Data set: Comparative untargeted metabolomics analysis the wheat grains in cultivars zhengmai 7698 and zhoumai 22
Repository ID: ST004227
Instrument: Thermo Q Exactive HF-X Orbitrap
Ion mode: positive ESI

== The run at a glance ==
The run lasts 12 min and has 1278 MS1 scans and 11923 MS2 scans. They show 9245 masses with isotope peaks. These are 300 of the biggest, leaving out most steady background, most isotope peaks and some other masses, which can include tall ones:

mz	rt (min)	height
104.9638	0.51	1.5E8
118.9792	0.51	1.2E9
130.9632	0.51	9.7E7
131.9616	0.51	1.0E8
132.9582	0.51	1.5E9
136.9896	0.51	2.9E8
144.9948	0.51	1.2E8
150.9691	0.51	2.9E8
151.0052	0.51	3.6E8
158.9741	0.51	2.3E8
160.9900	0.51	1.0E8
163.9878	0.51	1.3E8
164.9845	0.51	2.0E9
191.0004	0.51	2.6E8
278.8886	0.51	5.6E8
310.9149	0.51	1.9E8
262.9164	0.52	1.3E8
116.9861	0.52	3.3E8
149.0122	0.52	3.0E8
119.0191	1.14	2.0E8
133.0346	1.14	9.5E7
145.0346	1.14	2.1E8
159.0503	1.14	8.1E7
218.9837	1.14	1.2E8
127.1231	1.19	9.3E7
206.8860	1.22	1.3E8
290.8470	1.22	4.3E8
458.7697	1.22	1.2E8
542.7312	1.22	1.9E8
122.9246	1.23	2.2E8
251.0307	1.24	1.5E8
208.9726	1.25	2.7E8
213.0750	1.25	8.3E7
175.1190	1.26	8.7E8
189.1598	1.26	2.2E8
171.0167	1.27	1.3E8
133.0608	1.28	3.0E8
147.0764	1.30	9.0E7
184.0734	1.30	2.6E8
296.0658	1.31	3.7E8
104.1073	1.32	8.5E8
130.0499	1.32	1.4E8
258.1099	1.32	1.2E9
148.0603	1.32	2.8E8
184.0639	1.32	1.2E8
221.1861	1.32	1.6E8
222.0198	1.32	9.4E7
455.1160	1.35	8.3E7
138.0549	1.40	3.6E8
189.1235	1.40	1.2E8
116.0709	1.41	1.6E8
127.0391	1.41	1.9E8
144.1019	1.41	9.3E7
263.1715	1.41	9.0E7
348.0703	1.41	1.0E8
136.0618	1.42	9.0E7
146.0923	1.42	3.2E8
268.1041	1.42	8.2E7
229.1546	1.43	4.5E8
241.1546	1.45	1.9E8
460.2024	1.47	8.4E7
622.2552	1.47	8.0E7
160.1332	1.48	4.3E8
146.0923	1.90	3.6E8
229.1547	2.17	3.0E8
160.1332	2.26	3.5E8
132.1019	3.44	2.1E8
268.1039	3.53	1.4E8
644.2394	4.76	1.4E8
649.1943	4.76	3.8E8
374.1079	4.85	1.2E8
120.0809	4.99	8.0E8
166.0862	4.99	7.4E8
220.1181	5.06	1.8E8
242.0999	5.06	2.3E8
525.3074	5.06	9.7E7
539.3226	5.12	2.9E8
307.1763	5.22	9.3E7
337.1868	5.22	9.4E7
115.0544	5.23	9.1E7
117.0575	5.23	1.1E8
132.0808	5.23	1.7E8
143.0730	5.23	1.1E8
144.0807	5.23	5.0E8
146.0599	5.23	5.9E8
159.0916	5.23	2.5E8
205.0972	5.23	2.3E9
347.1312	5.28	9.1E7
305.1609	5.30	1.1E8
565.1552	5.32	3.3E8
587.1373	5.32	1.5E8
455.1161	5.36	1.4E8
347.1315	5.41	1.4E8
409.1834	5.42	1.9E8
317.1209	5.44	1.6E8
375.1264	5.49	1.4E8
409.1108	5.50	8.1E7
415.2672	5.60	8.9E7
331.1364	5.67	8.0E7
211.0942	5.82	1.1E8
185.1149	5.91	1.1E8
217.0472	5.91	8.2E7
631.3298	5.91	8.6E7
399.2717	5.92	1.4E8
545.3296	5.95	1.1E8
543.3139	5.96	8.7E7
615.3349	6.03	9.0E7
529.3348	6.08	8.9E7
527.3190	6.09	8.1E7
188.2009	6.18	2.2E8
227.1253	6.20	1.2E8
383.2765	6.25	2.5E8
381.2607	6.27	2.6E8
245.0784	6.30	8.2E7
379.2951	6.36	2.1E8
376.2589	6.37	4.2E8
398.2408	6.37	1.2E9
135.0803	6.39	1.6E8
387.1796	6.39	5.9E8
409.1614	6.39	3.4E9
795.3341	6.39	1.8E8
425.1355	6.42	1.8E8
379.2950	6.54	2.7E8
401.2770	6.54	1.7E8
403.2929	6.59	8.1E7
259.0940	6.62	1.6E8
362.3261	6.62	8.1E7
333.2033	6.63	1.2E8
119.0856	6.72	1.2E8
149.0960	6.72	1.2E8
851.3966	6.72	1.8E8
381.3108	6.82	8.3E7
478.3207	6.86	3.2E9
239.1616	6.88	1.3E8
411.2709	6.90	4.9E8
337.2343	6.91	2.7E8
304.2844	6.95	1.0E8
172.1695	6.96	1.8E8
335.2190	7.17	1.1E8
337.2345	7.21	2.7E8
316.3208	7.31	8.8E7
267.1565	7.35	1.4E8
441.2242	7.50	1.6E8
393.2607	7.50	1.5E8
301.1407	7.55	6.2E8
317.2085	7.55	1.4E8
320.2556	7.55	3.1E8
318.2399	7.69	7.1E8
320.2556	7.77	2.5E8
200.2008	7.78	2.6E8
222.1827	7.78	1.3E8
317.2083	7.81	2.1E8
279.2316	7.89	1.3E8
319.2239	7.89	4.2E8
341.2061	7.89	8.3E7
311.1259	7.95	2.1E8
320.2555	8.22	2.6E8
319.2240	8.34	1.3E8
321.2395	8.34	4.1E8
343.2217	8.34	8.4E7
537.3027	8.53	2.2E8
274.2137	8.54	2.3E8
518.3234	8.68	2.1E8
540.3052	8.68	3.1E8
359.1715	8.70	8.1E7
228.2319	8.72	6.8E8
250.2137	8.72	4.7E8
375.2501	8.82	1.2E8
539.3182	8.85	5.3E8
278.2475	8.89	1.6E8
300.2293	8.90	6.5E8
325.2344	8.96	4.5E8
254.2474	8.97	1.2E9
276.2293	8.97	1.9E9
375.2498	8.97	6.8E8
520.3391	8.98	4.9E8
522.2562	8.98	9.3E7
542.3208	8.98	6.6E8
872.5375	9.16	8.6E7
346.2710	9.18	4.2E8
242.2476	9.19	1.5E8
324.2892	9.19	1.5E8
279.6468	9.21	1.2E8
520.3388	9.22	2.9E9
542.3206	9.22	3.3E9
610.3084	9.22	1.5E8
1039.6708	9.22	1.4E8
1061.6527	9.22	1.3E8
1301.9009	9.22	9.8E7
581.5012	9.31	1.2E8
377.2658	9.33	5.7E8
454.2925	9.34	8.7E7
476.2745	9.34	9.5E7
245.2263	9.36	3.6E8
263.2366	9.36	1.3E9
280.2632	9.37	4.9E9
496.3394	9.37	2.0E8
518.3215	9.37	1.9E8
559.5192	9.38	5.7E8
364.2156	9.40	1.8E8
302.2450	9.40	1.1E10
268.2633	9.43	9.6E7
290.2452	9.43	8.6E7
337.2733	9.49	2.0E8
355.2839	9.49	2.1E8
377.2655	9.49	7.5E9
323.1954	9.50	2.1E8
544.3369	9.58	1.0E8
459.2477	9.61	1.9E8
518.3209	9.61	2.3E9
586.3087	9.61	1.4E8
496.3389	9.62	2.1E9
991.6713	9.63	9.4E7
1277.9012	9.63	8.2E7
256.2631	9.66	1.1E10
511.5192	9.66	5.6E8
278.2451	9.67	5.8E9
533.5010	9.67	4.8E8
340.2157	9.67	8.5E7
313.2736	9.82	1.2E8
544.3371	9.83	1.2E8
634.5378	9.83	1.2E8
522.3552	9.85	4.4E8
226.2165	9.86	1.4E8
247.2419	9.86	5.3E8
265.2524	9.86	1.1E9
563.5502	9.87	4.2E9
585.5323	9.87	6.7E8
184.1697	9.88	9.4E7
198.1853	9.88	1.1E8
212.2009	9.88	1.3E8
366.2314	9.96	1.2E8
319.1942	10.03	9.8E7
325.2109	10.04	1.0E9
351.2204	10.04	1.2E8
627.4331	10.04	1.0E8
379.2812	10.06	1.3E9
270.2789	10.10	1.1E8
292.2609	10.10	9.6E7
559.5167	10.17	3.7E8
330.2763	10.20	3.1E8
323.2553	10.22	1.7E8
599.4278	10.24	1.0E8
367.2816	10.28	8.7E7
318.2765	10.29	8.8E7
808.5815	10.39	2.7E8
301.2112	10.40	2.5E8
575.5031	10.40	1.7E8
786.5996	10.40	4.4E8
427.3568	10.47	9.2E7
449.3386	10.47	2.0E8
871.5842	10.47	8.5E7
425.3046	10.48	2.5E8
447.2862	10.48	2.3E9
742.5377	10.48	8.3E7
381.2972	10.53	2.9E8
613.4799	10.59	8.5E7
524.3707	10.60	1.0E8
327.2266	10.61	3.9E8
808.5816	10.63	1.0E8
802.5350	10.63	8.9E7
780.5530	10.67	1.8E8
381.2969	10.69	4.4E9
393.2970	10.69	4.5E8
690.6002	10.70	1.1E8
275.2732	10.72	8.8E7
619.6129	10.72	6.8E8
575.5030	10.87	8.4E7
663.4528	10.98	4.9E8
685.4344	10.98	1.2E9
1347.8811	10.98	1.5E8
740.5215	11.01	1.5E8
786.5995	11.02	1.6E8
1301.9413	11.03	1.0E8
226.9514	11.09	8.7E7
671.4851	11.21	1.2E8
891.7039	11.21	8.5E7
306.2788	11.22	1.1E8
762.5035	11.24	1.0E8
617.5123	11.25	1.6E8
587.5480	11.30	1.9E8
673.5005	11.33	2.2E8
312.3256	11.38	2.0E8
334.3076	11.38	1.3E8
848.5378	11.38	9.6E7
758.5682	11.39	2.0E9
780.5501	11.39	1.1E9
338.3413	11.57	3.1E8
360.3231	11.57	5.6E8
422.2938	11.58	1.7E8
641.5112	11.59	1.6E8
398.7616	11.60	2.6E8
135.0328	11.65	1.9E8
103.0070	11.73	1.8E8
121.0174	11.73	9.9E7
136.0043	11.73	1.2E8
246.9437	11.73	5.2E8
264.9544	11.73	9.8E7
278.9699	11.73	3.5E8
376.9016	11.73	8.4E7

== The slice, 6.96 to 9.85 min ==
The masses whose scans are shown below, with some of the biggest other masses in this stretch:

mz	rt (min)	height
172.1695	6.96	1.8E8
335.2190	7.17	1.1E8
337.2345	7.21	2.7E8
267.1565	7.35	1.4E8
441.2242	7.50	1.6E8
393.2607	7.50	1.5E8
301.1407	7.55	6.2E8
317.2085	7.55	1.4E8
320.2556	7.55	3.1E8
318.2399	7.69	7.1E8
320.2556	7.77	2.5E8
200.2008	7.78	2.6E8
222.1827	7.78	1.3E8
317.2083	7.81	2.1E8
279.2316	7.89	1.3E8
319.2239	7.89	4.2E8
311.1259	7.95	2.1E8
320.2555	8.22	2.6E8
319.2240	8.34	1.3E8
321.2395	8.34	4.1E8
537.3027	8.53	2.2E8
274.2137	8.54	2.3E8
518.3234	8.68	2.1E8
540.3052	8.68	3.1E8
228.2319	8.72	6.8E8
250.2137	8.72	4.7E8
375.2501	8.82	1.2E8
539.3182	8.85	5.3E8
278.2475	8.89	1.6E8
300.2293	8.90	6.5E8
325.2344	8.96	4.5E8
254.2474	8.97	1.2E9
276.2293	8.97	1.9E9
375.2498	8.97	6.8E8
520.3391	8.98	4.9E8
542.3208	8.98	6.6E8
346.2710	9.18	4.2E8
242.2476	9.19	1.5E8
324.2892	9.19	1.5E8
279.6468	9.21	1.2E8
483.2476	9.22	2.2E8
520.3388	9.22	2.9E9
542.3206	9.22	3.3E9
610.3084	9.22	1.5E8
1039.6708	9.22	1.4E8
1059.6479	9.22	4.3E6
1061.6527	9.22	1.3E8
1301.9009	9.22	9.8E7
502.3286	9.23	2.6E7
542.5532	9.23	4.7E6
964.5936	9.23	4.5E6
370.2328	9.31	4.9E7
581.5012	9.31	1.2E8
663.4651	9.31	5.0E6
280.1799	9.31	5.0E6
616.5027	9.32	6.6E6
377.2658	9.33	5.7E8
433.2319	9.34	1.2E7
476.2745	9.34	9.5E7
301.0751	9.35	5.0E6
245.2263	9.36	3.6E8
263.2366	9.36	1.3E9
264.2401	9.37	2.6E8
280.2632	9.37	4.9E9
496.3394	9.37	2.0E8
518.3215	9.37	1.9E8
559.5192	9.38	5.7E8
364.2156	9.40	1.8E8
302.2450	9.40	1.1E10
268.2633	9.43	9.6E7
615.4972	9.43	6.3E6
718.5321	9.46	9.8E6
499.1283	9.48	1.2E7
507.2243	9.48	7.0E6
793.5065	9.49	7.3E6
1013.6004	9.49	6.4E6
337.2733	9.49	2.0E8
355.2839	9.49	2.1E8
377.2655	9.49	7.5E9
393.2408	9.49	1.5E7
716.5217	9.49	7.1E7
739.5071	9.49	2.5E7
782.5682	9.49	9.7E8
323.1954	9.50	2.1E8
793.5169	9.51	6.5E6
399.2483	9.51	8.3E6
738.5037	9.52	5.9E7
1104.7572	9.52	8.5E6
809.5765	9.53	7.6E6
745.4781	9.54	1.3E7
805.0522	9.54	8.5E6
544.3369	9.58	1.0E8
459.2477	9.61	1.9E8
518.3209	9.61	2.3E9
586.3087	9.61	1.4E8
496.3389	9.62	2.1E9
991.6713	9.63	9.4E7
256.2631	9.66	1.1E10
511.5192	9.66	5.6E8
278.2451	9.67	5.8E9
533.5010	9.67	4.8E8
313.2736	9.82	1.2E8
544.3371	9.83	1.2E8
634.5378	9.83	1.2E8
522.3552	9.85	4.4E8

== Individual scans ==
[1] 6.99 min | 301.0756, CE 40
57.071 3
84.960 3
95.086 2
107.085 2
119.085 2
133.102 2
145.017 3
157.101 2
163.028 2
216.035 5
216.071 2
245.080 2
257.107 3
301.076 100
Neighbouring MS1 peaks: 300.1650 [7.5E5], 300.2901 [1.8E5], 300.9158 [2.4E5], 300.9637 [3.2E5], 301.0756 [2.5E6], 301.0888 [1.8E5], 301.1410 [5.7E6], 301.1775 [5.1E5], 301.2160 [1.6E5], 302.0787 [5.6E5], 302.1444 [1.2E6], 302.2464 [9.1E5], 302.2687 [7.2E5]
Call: Tentative composition C18H15NaOP+. This ion alone may not settle the call. The spectrum may be mixed.

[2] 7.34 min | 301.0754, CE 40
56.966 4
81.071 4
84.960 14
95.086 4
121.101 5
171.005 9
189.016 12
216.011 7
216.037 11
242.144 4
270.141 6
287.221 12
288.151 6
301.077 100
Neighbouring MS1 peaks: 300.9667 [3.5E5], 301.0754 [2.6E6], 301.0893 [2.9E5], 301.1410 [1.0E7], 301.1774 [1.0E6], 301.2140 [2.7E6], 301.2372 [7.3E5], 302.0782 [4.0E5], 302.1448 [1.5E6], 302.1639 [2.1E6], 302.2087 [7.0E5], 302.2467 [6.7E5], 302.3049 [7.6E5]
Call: Low-mass fragments fit 121.101 C9H13+, 95.086 C7H11+, 81.071 C6H9+. The spectrum may be mixed.

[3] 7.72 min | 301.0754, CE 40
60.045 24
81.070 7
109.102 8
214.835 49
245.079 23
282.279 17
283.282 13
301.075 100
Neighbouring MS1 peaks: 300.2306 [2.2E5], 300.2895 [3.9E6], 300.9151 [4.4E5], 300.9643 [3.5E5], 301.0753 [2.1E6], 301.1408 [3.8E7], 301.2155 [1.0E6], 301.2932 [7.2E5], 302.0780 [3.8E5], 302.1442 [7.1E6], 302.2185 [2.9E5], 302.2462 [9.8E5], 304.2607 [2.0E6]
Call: Low-mass fragments fit 109.102 C8H13+, 81.070 C6H9+, 60.045 C2H6NO+. The spectrum may be mixed.

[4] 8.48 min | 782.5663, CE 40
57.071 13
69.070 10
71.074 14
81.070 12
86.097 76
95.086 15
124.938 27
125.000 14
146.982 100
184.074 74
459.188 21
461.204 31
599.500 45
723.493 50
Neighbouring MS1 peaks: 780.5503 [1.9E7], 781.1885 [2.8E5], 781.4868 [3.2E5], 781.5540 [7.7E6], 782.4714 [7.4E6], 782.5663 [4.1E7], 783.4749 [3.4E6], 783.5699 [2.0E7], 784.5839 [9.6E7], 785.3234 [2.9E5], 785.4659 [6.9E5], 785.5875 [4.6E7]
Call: Tentative composition C42H82NNaO8P+. Estimated probability 0.64. Likely class: Glycerophospholipids.
Peaks:
- m/z 57.071 C4H9+
- m/z 69.070 C5H9+
- m/z 81.070 C6H9+
- m/z 86.097 C5H12N+
- m/z 95.086 C7H11+
- m/z 146.982 C2H5NaO4P+
- m/z 599.500 C37H68NaO4+ (C5H14NO4P lost)
- m/z 723.493 C39H73NaO8P+ (C3H9N lost)

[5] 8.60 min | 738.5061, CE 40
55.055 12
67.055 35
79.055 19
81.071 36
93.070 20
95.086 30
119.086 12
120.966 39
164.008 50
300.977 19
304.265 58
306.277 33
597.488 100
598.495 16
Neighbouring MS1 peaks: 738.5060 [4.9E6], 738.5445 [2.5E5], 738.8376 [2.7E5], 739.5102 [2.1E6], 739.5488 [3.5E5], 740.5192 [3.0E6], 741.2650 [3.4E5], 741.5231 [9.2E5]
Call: Level 3: PE 36:5 | C41H72NO8P | [M+H]+. Only the total of carbons and double bonds is known.
Peaks:
- m/z 55.055 C4H7+
- m/z 67.055 C5H7+
- m/z 79.055 C6H7+
- m/z 81.071 C6H9+
- m/z 93.070 C7H9+
- m/z 95.086 C7H11+
- m/z 119.086 C9H11+
- m/z 304.265 C20H34NO+
- m/z 598.495 C35H69NO4P+ (C6H4O4 lost)

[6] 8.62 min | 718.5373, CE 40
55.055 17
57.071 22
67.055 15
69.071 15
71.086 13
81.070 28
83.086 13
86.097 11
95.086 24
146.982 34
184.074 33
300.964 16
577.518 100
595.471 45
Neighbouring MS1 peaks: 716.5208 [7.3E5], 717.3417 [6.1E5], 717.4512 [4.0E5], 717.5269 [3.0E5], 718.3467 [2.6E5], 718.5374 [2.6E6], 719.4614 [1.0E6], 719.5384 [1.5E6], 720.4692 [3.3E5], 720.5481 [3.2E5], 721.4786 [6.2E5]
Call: Ion formula C39H77NO8P+; adduct and structure open. Estimated probability 0.99. Likely class: Glycerophospholipids.
Peaks:
- m/z 55.055 C4H7+
- m/z 57.071 C4H9+
- m/z 67.055 C5H7+
- m/z 69.071 C5H9+
- m/z 71.086 C5H11+
- m/z 81.070 C6H9+
- m/z 83.086 C6H11+
- m/z 86.097 C5H12N+
- m/z 95.086 C7H11+
- m/z 184.074 C5H15NO4P+
- m/z 577.518 C37H69O4+ (C2H8NO4P lost)
- m/z 595.471 C32H68O7P+ (C7H9NO lost)

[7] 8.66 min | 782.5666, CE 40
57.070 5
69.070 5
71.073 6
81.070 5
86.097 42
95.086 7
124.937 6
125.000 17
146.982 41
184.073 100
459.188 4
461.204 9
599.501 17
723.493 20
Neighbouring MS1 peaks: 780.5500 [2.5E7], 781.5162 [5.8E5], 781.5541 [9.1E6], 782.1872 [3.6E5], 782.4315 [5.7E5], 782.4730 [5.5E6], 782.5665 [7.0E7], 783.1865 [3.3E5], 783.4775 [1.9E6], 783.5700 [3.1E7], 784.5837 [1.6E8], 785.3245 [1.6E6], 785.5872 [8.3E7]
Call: Ion formula C42H82NNaO8P+; adduct and structure open. Estimated probability 0.95. Likely class: Glycerophospholipids.
Peaks:
- m/z 57.070 C4H9+
- m/z 69.070 C5H9+
- m/z 81.070 C6H9+
- m/z 86.097 C5H12N+
- m/z 95.086 C7H11+
- m/z 146.982 C2H5NaO4P+
- m/z 599.501 C37H68NaO4+ (C5H14NO4P lost)
- m/z 723.493 C39H73NaO8P+ (C3H9N lost)

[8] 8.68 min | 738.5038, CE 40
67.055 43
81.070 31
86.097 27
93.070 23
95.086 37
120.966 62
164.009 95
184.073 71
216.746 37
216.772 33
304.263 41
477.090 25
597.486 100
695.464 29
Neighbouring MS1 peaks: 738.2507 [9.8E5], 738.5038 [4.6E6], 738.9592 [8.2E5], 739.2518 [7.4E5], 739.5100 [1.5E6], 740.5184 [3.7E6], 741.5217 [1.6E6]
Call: Tentative composition C39H74NNaO8P+. Estimated probability 0.82. Likely class: Glycerophospholipids.
Peaks:
- m/z 67.055 C5H7+
- m/z 81.070 C6H9+
- m/z 86.097 C5H12N+
- m/z 93.070 C7H9+
- m/z 95.086 C7H11+
- m/z 164.009 C2H8NNaO4P+
- m/z 597.486 C37H66NaO4+ (C2H8NO4P lost)
- m/z 695.464 C37H69NaO8P+ (C2H5N lost)

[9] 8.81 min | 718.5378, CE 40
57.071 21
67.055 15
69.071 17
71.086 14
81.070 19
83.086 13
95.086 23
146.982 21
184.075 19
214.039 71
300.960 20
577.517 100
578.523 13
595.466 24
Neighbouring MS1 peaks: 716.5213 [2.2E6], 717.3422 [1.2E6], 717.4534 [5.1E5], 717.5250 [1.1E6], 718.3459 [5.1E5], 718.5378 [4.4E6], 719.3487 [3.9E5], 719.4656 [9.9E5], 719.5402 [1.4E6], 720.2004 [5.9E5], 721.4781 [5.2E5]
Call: Ion formula C39H77NO8P+; adduct and structure open. Estimated probability 0.98. Likely class: Glycerophospholipids.
Peaks:
- m/z 57.071 C4H9+
- m/z 67.055 C5H7+
- m/z 69.071 C5H9+
- m/z 71.086 C5H11+
- m/z 81.070 C6H9+
- m/z 83.086 C6H11+
- m/z 95.086 C7H11+
- m/z 184.075 C5H15NO4P+
- m/z 214.039 C9H11O4P+•

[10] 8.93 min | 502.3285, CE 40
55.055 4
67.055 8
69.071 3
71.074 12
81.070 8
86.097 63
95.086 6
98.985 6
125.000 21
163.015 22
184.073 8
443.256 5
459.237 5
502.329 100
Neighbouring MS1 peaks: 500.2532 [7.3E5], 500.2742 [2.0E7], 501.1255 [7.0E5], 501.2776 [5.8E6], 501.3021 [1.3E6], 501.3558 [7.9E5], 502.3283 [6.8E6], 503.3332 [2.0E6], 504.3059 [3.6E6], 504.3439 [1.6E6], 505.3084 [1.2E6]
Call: C26H49NO6P+; most likely C26H48NO6P as [M+H]+. No structure assigned. Estimated probability 0.72. Likely class: Glycerophospholipids.
Peaks:
- m/z 55.055 C4H7+
- m/z 67.055 C5H7+
- m/z 69.071 C5H9+
- m/z 81.070 C6H9+
- m/z 86.097 C5H12N+
- m/z 95.086 C7H11+
- m/z 98.985 H4O4P+
- m/z 125.000 C2H6O4P+
- m/z 163.015 C5H8O4P+
- m/z 184.073 C5H15NO4P+
- m/z 443.256 C23H40O6P+ (C3H9N lost)
- m/z 502.329 precursor

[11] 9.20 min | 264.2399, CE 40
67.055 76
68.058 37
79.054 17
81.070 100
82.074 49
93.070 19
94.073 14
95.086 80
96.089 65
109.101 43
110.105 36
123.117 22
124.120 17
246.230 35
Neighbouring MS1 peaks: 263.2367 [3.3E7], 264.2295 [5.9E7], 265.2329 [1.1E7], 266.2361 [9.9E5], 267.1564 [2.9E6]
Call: Ion formula C18H31O+; adduct and structure open. What was isolated is the M+1 isotope of that ion. Estimated probability 0.98. The spectrum may be mixed.

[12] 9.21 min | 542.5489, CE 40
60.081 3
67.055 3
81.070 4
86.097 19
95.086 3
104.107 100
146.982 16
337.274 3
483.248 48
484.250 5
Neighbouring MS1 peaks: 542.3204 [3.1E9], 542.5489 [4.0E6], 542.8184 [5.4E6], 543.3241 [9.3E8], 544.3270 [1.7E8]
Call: Low-mass fragments fit 104.107 C5H14NO+, 86.097 C5H12N+. Possible markers: 104.107 (choline), 86.097 (leucine or isoleucine immonium). The spectrum may be mixed.

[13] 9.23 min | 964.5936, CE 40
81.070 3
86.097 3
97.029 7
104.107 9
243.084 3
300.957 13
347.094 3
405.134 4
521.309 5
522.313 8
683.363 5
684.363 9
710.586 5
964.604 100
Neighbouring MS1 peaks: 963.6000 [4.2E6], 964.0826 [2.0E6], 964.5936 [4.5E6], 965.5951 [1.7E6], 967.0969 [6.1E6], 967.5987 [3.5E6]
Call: Low-mass fragments fit 104.107 C5H14NO+, 97.029 C5H5O2+, 86.097 C5H12N+, 81.070 C6H9+. Possible markers: 104.107 (choline), 86.097 (leucine or isoleucine immonium).

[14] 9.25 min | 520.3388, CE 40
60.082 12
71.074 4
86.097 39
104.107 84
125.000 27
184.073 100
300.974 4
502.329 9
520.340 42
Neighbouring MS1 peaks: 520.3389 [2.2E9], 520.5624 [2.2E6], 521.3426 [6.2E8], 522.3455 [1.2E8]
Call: Level 3: LPC 18:2 | C26H50NO7P | [M+H]+.
Peaks:
- m/z 60.082 C3H10N+
- m/z 86.097 C5H12N+
- m/z 104.107 C5H14NO+
- m/z 125.000 C2H6O4P+
- m/z 184.073 C5H15NO4P+
- m/z 502.329 C26H49NO6P+ (H2O lost)
- m/z 520.340 precursor

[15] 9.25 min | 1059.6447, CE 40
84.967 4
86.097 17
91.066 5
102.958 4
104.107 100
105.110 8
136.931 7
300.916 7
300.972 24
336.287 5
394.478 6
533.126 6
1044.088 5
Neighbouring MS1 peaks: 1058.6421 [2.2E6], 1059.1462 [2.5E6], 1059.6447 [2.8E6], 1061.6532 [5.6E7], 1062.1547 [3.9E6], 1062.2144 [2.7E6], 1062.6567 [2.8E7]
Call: Low-mass fragments fit 104.107 C5H14NO+, 86.097 C5H12N+. Possible markers: 104.107 (choline), 86.097 (leucine or isoleucine immonium).

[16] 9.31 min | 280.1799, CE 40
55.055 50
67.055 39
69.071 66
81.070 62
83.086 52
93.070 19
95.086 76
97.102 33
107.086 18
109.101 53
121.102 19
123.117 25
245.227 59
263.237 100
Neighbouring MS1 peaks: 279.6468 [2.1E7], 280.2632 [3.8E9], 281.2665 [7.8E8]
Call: Low-mass fragments fit 123.117 C9H15+, 121.102 C9H13+, 109.101 C8H13+, 107.086 C8H11+, 97.102 C7H13+, 95.086 C7H11+, 93.070 C7H9+, 83.086 C6H11+, 81.070 C6H9+, 69.071 C5H9+, 67.055 C5H7+, 55.055 C4H7+. The spectrum may be mixed.

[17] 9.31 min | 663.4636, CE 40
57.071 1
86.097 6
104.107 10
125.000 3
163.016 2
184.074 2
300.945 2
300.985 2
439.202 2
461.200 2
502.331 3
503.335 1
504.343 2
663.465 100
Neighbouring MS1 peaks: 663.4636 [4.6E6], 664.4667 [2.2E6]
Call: Low-mass fragments fit 104.107 C5H14NO+, 86.097 C5H12N+, 57.071 C4H9+. Possible markers: 104.107 (choline).

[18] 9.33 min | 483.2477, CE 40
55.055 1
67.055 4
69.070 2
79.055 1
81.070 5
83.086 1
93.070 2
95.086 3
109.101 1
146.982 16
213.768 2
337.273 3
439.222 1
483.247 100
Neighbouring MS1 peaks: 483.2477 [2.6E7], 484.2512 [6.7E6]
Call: Ranked ion formulas (unconfirmed): C23H41NaO7P+ 0.52. If right, neutral C23H41O7P, [M+Na]+. Assuming C23H41NaO7P+: fragments: 439.222 C21H37NaO6P+, 146.982 C2H5NaO4P+, 109.101 C8H13+, 95.086 C7H11+, 93.070 C7H9+, 83.086 C6H11+, 81.070 C6H9+, 79.055 C6H7+, 69.070 C5H9+, 67.055 C5H7+, 55.055 C4H7+.

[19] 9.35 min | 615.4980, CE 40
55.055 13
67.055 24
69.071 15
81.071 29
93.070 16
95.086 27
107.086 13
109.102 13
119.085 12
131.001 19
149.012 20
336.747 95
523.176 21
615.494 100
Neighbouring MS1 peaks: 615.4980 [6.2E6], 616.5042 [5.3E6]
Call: Low-mass fragments fit 119.085 C9H11+, 109.102 C8H13+, 107.086 C8H11+, 95.086 C7H11+, 93.070 C7H9+, 81.071 C6H9+, 69.071 C5H9+, 67.055 C5H7+, 55.055 C4H7+.

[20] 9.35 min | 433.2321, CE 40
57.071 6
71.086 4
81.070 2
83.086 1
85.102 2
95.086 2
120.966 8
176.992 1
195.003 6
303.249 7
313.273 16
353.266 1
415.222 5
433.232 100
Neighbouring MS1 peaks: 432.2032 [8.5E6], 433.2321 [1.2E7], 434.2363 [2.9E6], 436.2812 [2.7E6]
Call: Ion formula C19H39NaO7P+; adduct and structure open.

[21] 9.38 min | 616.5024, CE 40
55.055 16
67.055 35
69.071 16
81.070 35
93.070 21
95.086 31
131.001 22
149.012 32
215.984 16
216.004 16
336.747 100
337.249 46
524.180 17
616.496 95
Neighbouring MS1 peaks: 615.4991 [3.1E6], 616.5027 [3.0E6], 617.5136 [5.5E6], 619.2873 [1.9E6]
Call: Tentative composition C39H67O5+. What was isolated is the M+1 isotope of that ion.

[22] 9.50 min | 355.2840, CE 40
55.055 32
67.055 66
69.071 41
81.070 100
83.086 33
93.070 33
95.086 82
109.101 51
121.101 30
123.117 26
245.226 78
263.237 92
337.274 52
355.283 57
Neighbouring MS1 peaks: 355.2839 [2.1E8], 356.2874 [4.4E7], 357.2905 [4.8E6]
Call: Tentative: MG 18:2 (C21H38O4, [M+H]+). Compound class: monoacylglycerol.
Peaks:
- m/z 81.070 C6H9+
- m/z 83.086 C6H11+
- m/z 93.070 C7H9+
- m/z 95.086 C7H11+
- m/z 109.101 C8H13+
- m/z 121.101 C9H13+
- m/z 123.117 C9H15+
- m/z 245.226 C18H29+
- m/z 263.237 C18H31O+ (C3H8O3 lost)
- m/z 337.274 C21H37O3+ (H2O lost)
- m/z 355.283 precursor

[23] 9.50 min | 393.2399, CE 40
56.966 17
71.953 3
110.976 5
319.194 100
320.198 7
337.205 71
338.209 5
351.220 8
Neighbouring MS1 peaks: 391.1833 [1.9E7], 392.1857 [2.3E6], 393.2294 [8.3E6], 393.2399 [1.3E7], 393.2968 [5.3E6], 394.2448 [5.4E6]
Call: Appears at about the same time as scan 22, and the two masses fit one molecule, C21H38O4, as [M+H]+ there and [M+K]+ here. So this ion is probably C21H38KO4+.

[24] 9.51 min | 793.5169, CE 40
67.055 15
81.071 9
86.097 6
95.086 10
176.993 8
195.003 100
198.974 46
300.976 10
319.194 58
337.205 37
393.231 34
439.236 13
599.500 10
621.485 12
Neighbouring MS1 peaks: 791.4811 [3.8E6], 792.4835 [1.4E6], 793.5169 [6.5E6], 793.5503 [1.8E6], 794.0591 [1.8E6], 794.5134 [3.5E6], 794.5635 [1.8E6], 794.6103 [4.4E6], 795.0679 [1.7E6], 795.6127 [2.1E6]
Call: Low-mass fragments fit 95.086 C7H11+, 86.097 C5H12N+, 81.071 C6H9+, 67.055 C5H7+.

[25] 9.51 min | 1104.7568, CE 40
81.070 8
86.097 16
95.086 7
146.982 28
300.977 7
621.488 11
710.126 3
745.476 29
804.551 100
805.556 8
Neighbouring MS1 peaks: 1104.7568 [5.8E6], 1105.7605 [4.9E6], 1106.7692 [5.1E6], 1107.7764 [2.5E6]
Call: Low-mass fragments fit 95.086 C7H11+, 86.097 C5H12N+, 81.070 C6H9+. Possible markers: 86.097 (leucine or isoleucine immonium).

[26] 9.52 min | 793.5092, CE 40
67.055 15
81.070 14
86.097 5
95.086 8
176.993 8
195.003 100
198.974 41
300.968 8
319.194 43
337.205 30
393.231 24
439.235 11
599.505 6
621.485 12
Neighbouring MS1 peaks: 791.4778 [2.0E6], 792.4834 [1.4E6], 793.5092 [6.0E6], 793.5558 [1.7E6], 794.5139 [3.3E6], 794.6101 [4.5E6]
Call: Low-mass fragments fit 95.086 C7H11+, 86.097 C5H12N+, 81.070 C6H9+, 67.055 C5H7+.

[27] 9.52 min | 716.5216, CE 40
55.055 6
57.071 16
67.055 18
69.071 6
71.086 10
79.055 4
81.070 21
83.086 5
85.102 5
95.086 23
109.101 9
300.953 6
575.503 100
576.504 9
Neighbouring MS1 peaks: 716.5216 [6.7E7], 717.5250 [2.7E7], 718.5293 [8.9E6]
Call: [M+H]+ of PE 34:2, C39H74NO8P (rule-based lipid annotation). Only the total of carbons and double bonds is known.
Peaks:
- m/z 55.055 C4H7+
- m/z 57.071 C4H9+
- m/z 67.055 C5H7+
- m/z 69.071 C5H9+
- m/z 71.086 C5H11+
- m/z 79.055 C6H7+
- m/z 81.070 C6H9+
- m/z 83.086 C6H11+
- m/z 85.102 C6H13+
- m/z 95.086 C7H11+
- m/z 109.101 C8H13+
- m/z 575.503 C37H67O4+ (C2H8NO4P lost)

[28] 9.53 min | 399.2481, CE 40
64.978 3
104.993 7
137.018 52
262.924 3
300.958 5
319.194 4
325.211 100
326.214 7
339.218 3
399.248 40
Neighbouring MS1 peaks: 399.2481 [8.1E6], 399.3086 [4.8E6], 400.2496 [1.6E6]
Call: Comes out with scan 22, and the two masses fit one molecule, C21H38O4, as [M+H]+ there and [M+2Na-H]+ here. Without that clue: No annotation.

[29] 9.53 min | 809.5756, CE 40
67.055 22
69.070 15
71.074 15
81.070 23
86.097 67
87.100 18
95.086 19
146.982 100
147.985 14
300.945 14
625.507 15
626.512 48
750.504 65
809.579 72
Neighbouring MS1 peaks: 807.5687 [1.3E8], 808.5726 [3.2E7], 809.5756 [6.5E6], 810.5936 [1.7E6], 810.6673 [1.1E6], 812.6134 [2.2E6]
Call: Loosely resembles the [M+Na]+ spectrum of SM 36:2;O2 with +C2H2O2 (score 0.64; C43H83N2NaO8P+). Losses from the precursor: C3H9N to 750.504. Low-mass fragments fit 95.086 C7H11+, 86.097 C5H12N+, 81.070 C6H9+, 69.070 C5H9+, 67.055 C5H7+.

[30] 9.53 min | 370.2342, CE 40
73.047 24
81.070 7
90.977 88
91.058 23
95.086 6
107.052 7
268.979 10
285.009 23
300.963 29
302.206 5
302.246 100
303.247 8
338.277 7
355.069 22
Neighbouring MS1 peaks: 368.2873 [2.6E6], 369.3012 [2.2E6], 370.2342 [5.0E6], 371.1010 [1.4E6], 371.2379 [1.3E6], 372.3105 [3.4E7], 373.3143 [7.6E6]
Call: Low-mass fragments fit 95.086 C7H11+, 81.070 C6H9+.

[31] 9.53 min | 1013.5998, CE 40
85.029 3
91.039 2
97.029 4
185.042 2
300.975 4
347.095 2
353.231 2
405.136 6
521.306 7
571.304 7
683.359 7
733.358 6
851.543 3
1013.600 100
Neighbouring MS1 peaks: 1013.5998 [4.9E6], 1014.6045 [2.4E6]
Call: Low-mass fragments fit 97.029 C5H5O2+, 91.039 C3H7O3+, 85.029 C4H5O2+.

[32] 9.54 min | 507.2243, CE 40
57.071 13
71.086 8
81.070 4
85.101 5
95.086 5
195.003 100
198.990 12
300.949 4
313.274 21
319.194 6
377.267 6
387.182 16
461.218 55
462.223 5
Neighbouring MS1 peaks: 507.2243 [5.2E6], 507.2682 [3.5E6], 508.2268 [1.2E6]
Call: Losses from the precursor: CH2O2 to 461.218. Low-mass fragments fit 95.086 C7H11+, 71.086 C5H11+, 57.071 C4H9+.

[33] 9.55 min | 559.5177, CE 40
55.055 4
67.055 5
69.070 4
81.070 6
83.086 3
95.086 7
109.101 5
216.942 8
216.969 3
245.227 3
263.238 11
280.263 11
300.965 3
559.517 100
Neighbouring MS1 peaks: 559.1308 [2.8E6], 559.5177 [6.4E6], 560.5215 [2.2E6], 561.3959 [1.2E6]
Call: Possibly a dimer of the ion at 280.263. Low-mass fragments fit 109.101 C8H13+, 95.086 C7H11+, 83.086 C6H11+, 81.070 C6H9+, 69.070 C5H9+, 67.055 C5H7+, 55.055 C4H7+.

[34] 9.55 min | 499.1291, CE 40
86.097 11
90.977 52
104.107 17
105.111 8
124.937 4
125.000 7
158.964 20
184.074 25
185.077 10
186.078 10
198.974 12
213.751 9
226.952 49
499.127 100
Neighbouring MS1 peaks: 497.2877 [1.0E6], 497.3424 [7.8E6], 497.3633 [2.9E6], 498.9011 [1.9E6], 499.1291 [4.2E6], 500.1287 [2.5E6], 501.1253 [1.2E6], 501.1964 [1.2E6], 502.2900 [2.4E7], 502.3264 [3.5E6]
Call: Low-mass fragments fit 104.107 C5H14NO+, 86.097 C5H12N+. Possible markers: 104.107 (choline).

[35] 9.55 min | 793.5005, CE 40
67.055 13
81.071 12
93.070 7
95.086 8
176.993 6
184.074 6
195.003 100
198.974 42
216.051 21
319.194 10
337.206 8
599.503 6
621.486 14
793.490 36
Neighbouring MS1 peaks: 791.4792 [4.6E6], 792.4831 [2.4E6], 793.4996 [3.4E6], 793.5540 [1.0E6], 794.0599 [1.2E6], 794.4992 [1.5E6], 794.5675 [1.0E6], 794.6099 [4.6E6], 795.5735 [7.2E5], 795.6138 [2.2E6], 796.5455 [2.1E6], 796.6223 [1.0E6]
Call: C42H75NaO10P+; most likely C42H75O10P as [M+Na]+. No structure assigned. Estimated probability 0.89. Likely class: Glycerophospholipids.
Peaks:
- m/z 67.055 C5H7+
- m/z 81.071 C6H9+
- m/z 93.070 C7H9+
- m/z 95.086 C7H11+
- m/z 176.993 C3H7NaO5P+
- m/z 195.003 C3H9NaO6P+

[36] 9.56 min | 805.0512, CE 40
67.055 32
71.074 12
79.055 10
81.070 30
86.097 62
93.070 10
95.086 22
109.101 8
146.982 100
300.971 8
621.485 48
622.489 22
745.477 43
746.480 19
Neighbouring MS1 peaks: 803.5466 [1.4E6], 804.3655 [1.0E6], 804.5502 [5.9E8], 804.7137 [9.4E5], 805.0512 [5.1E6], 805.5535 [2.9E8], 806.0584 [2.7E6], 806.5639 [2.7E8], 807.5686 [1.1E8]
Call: Low-mass fragments fit 109.101 C8H13+, 95.086 C7H11+, 93.070 C7H9+, 86.097 C5H12N+, 81.070 C6H9+, 79.055 C6H7+, 67.055 C5H7+. Possible markers: 86.097 (leucine or isoleucine immonium). The spectrum may be mixed.

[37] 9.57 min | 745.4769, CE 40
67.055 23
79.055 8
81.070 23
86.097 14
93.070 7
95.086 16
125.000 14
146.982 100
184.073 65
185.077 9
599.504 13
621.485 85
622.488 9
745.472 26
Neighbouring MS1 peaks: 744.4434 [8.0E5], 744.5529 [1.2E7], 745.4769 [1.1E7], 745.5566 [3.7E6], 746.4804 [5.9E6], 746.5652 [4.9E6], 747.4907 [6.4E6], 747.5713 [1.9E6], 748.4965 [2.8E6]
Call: Low-mass fragments fit 95.086 C7H11+, 93.070 C7H9+, 86.097 C5H12N+, 81.070 C6H9+, 79.055 C6H7+, 67.055 C5H7+.

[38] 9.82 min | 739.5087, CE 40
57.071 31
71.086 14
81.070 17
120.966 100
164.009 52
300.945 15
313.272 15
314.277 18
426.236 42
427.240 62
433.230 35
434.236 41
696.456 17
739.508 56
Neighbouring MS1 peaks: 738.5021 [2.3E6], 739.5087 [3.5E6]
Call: Tentative composition C39H74NNaO8P+. What was isolated is the M+1 isotope of that ion.

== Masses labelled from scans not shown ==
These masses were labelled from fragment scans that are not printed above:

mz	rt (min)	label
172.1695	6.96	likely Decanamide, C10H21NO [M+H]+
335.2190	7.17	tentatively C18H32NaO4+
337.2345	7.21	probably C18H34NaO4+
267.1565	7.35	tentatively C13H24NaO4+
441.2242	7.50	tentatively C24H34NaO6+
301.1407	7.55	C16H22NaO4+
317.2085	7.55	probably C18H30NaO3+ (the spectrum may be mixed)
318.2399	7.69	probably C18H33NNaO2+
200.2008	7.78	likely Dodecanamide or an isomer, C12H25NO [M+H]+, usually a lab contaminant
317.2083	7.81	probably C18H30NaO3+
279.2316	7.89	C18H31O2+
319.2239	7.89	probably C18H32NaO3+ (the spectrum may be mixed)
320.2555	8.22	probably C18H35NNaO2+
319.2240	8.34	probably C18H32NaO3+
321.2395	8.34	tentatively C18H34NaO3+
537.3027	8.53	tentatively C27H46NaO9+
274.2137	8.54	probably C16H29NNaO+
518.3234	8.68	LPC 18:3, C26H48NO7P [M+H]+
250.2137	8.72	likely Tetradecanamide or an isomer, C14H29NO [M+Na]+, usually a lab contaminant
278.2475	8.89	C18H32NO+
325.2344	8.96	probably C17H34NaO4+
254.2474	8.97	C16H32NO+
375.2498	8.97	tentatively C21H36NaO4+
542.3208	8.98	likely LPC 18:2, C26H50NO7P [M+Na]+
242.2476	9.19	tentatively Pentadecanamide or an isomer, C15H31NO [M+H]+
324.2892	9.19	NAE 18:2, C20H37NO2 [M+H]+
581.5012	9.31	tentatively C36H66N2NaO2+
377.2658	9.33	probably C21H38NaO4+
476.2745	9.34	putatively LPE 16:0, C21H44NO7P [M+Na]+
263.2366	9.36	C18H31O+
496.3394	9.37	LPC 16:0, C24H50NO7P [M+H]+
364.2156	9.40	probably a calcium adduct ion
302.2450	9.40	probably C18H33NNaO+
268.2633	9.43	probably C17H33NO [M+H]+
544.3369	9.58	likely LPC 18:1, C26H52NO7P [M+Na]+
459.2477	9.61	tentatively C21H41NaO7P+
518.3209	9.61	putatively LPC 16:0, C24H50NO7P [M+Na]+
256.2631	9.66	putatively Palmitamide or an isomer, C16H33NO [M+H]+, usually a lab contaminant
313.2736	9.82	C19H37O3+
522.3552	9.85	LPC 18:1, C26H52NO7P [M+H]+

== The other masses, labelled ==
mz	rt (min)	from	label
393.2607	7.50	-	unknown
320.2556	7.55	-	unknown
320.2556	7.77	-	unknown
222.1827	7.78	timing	probably [M+Na]+ of the molecule that gives 200.2008 (likely Dodecanamide or an isomer), usually a lab contaminant
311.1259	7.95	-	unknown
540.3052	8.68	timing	probably [M+Na]+ of the molecule that gives 518.3234 (LPC 18:3)
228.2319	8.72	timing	probably [M+H]+ of the molecule that gives 250.2137 (likely Tetradecanamide or an isomer), usually a lab contaminant
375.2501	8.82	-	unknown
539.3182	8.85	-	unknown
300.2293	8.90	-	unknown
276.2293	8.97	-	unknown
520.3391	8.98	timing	probably [M+H]+ of the molecule that gives 542.3208 (likely LPC 18:2)
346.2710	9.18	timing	probably [M+Na]+ of the molecule that gives 324.2892 (NAE 18:2)
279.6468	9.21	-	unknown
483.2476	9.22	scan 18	unknown
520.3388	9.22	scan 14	LPC 18:2, C26H50NO7P [M+H]+
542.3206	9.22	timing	probably [M+Na]+ of the molecule that gives 520.3388 (LPC 18:2)
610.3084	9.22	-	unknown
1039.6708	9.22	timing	probably [2M+H]+ of the molecule that gives 520.3388 (LPC 18:2)
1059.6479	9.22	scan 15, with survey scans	probably an isotope peak of 1058.6462
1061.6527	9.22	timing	probably [2M+Na]+ of the molecule that gives 520.3388 (LPC 18:2)
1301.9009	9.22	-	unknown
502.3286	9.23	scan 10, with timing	probably [M+H-H2O]+ of the molecule that gives 520.3388 (LPC 18:2)
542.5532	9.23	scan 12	unknown
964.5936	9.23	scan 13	unknown
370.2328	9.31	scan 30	unknown
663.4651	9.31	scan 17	unknown
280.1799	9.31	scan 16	unknown
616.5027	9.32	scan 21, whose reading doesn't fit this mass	unknown
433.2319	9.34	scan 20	probably C19H39NaO7P+
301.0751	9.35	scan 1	tentatively C18H15NaOP+ (the spectrum may be mixed)
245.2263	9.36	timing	probably [M+H-H2O]+ of the molecule that gives 263.2366 (C18H30O)
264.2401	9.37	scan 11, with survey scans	probably an isotope peak of 263.2366
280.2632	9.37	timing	probably [M+H]+ of the molecule that gives 302.2450 (C18H33NO)
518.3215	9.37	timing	probably [M+Na]+ of the molecule that gives 496.3394 (LPC 16:0)
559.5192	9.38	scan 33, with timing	probably [2M+H]+ of the molecule that gives 302.2450 (C18H33NO)
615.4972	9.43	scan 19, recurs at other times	unknown (perhaps background, or a peak's tail)
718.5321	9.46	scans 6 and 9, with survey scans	probably an isotope peak of 716.5217, and not the ion that its scan alone suggests
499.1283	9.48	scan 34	unknown
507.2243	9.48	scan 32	unknown
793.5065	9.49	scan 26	unknown
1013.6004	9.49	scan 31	unknown
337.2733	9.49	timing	probably [M+H-H2O]+ of the molecule that gives 355.2839 (tentatively MG 18:2 or an isomer)
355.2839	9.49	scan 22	tentatively MG 18:2 or an isomer, C21H38O4 [M+H]+
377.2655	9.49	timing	probably [M+Na]+ of the molecule that gives 355.2839 (tentatively MG 18:2 or an isomer)
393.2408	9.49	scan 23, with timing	probably [M+K]+ of the molecule that gives 355.2839 (tentatively MG 18:2 or an isomer)
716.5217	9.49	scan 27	PE 34:2, C39H74NO8P [M+H]+
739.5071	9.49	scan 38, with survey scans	probably an isotope peak of 738.5037
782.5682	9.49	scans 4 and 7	tentatively C42H82NNaO8P+
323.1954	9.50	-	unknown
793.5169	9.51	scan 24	unknown
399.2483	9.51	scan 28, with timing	probably [M+2Na-H]+ of the molecule that gives 355.2839 (tentatively MG 18:2 or an isomer)
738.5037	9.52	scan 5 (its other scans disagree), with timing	PE 36:5, C41H72NO8P [M+H]+, though it may just be [M+Na]+ of the molecule that gives 716.5217 (PE 34:2)
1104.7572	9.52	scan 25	unknown
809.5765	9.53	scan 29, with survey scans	probably an isotope peak of 806.5640
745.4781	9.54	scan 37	unknown
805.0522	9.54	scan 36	unknown
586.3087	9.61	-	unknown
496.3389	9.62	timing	probably [M+H]+ of the molecule that gives 518.3209 (putatively LPC 16:0)
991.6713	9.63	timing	probably [2M+H]+ of the molecule that gives 518.3209 (putatively LPC 16:0)
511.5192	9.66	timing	probably [2M+H]+ of the molecule that gives 256.2631 (putatively Palmitamide or an isomer), usually a lab contaminant
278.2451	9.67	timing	probably [M+Na]+ of the molecule that gives 256.2631 (putatively Palmitamide or an isomer), usually a lab contaminant
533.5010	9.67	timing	probably [2M+Na]+ of the molecule that gives 256.2631 (putatively Palmitamide or an isomer), usually a lab contaminant
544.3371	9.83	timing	probably [M+Na]+ of the molecule that gives 522.3552 (LPC 18:1)
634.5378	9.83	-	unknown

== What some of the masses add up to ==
- At 7.78 min, 2 masses probably come from one molecule, likely Dodecanamide or an isomer (C12H25NO), usually a lab contaminant: 200.2008 [M+H]+ and 222.1827 [M+Na]+.
- At 8.68 min, 2 masses probably come from one molecule, LPC 18:3 (C26H48NO7P): 518.3234 [M+H]+ and 540.3052 [M+Na]+.
- At 8.72 min, 2 masses probably come from one molecule, likely Tetradecanamide or an isomer (C14H29NO), usually a lab contaminant: 250.2137 [M+Na]+ and 228.2319 [M+H]+.
- At 8.98 min, 2 masses probably come from one molecule, likely LPC 18:2 (C26H50NO7P): 542.3208 [M+Na]+ and 520.3391 [M+H]+.
- At 9.19 min, 2 masses probably come from one molecule, NAE 18:2 (C20H37NO2): 324.2892 [M+H]+ and 346.2710 [M+Na]+.
- At 9.22 min, 5 masses probably come from one molecule, LPC 18:2 (C26H50NO7P): 520.3388 [M+H]+, 542.3206 [M+Na]+, 502.3286 [M+H-H2O]+, 1039.6708 [2M+H]+ and 1061.6527 [2M+Na]+.
- At 9.36 min, 2 masses probably come from one molecule, C18H30O: 263.2366 [M+H]+ and 245.2263 [M+H-H2O]+.
- At 9.37 min, 2 masses probably come from one molecule, LPC 16:0 (C24H50NO7P): 496.3394 [M+H]+ and 518.3215 [M+Na]+.
- At 9.40 min, 3 masses probably come from one molecule, C18H33NO: 302.2450 [M+Na]+, 280.2632 [M+H]+ and 559.5192 [2M+H]+.
- At 9.49 min, 5 masses probably come from one molecule, tentatively MG 18:2 or an isomer (C21H38O4): 355.2839 [M+H]+, 377.2655 [M+Na]+, 393.2408 [M+K]+, 337.2733 [M+H-H2O]+ and 399.2483 [M+2Na-H]+.
- At 9.61 min, 3 masses probably come from one molecule, putatively LPC 16:0 (C24H50NO7P): 518.3209 [M+Na]+, 496.3389 [M+H]+ and 991.6713 [2M+H]+.
- At 9.66 min, 4 masses probably come from one molecule, putatively Palmitamide or an isomer (C16H33NO), usually a lab contaminant: 256.2631 [M+H]+, 278.2451 [M+Na]+, 511.5192 [2M+H]+ and 533.5010 [2M+Na]+.
- At 9.85 min, 2 masses probably come from one molecule, LPC 18:1 (C26H52NO7P): 522.3552 [M+H]+ and 544.3371 [M+Na]+.